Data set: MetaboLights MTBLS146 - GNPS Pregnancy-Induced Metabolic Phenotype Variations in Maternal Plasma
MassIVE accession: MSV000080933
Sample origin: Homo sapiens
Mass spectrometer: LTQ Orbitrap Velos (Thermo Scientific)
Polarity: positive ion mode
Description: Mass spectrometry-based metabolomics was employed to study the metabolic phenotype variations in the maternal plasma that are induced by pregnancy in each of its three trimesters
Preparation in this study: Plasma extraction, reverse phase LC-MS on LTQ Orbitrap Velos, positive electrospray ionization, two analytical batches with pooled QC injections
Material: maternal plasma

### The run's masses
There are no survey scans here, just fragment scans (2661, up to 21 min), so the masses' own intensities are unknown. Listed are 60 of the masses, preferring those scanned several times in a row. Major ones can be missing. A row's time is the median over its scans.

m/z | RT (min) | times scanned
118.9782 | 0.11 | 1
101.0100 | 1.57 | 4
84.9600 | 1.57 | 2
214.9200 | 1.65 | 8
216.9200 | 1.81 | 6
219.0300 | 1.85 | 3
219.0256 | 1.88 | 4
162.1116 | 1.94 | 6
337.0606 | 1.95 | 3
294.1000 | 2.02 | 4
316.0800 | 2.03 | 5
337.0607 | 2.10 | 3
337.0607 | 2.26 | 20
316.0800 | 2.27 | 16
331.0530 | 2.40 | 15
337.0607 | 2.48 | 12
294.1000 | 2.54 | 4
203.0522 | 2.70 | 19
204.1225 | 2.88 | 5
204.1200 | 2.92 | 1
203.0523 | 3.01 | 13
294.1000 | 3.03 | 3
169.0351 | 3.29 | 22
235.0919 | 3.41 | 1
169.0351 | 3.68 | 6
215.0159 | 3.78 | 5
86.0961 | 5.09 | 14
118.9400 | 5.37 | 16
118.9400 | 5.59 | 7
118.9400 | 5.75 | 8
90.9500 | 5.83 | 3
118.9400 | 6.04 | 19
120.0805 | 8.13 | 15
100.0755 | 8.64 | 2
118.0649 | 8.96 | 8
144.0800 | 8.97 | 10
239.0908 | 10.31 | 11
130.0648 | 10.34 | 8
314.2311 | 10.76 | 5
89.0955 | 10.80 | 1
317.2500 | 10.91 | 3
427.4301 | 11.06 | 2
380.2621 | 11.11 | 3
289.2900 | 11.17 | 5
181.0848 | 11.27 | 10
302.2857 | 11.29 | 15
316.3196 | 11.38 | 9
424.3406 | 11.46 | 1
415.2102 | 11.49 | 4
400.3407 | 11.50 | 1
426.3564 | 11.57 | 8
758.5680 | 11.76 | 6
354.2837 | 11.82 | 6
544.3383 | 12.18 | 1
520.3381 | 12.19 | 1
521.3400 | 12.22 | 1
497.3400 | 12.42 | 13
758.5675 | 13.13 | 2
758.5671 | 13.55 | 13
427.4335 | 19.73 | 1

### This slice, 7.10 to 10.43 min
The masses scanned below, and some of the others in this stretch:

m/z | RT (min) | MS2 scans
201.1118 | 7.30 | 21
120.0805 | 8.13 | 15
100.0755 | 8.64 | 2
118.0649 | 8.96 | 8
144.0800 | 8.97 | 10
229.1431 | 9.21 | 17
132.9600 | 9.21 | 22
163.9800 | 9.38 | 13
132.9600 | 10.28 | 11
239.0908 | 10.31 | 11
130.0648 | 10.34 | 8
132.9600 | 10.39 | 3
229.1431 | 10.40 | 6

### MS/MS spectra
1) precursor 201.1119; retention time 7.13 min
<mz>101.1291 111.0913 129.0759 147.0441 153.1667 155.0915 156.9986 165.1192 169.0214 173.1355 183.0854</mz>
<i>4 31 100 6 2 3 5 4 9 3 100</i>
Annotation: Ion formula probably C10H17O4+. A better scan would help confirm this. Some main peaks are unassigned, so the spectrum may be mixed.

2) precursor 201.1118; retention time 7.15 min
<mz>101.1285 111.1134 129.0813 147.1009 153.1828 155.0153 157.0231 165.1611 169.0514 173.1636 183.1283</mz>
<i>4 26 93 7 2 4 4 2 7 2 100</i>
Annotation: Ion formula probably C10H17O4+. A better scan would help confirm this. Some main peaks are unassigned, so the spectrum may be mixed.

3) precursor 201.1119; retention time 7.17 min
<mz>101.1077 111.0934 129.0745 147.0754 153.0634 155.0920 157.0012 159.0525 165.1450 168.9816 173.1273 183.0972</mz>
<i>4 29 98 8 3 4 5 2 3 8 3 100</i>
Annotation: Ion formula probably C10H17O4+. A better scan would help confirm this. Some main peaks are unassigned, so the spectrum may be mixed.

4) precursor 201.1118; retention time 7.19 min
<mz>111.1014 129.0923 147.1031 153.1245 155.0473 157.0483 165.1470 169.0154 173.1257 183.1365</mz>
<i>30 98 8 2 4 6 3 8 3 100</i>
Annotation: Ion formula probably C10H17O4+. A better scan would help confirm this.

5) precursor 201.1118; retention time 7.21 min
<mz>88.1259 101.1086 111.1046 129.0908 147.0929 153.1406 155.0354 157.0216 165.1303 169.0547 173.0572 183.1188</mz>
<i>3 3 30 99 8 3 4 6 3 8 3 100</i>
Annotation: Ion formula probably C10H17O4+. A better scan would help confirm this. Some main peaks are unassigned, so the spectrum may be mixed.

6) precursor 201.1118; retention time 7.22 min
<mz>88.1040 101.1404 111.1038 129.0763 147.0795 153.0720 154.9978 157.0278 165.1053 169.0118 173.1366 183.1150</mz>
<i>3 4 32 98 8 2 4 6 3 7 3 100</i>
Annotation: Ion formula probably C10H17O4+. A better scan would help confirm this. Some main peaks are unassigned, so the spectrum may be mixed.

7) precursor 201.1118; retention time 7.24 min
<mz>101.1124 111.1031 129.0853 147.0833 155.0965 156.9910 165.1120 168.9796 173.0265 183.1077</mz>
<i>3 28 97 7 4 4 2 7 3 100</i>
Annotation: Ion formula probably C10H17O4+. A better scan would help confirm this. Some main peaks are unassigned, so the spectrum may be mixed.

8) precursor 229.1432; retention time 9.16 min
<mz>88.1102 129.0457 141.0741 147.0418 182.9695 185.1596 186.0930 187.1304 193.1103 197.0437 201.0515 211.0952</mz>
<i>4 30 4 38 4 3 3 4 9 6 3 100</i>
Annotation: Ion formula probably C12H21O4+. A better scan would help confirm this. Some main peaks are unassigned, so the spectrum may be mixed.

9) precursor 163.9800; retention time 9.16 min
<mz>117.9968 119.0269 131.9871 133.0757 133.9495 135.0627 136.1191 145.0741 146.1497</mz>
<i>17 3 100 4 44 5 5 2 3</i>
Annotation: Reads as inorganic or metal-containing ion. A better scan would help confirm this.

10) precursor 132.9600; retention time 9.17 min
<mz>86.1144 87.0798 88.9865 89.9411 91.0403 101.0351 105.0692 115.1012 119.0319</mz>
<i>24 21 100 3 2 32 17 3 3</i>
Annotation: Reads as inorganic or metal-containing ion. A better scan would help confirm this.

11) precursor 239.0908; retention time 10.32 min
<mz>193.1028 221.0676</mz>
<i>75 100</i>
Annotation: Ion formula probably C12H15O5+. A better scan would help confirm this. Some main peaks are unassigned, so the spectrum may be mixed.

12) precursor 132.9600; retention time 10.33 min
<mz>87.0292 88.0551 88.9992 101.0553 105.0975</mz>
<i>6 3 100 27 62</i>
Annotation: Reads as inorganic or metal-containing ion. A better scan would help confirm this.

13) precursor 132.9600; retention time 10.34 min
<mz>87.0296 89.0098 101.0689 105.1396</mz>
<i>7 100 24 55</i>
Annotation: Reads as inorganic or metal-containing ion. A better scan would help confirm this.

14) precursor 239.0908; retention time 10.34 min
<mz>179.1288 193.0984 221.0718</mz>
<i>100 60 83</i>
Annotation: The ion is C12H15O5+. A better scan would help confirm this. Some main peaks are unassigned, so the spectrum may be mixed.

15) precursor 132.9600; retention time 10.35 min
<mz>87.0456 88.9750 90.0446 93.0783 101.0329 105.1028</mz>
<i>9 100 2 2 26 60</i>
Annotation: Reads as inorganic or metal-containing ion. A better scan would help confirm this.

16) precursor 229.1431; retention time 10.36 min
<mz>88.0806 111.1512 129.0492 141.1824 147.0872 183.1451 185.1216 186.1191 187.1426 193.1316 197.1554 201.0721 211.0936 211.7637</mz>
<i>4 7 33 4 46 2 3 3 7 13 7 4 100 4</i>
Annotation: Ion formula probably C12H21O4+. A better scan would help confirm this. Some main peaks are unassigned, so the spectrum may be mixed.

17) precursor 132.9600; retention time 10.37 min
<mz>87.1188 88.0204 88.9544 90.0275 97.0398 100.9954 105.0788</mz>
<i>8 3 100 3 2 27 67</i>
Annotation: Reads as inorganic or metal-containing ion. A better scan would help confirm this.

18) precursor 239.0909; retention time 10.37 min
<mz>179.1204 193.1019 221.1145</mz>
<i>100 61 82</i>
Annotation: Ion formula probably C12H15O5+. A better scan would help confirm this. Some main peaks are unassigned, so the spectrum may be mixed.

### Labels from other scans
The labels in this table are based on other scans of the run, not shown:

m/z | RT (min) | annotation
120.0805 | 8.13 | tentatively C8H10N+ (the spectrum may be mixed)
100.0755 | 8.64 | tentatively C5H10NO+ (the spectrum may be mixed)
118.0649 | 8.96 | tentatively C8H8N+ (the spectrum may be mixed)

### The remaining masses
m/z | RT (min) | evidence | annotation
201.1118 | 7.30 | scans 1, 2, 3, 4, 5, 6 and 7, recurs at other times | tentatively C10H17O4+ (the spectrum may be mixed) (perhaps background, or a peak's tail)
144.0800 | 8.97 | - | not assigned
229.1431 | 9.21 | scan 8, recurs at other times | tentatively C12H21O4+ (the spectrum may be mixed) (perhaps background, or a peak's tail)
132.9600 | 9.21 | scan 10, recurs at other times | probably an inorganic or metal-containing ion (perhaps background, or a peak's tail)
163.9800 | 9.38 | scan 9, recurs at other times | probably an inorganic or metal-containing ion (perhaps background, or a peak's tail)
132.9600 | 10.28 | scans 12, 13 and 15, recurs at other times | probably an inorganic or metal-containing ion (perhaps background, or a peak's tail)
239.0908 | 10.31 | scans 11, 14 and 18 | tentatively C12H15O5+ (the spectrum may be mixed)
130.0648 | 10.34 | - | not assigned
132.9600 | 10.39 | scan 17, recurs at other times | probably an inorganic or metal-containing ion (perhaps background, or a peak's tail)
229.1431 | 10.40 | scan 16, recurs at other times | tentatively C12H21O4+ (the spectrum may be mixed) (perhaps background, or a peak's tail)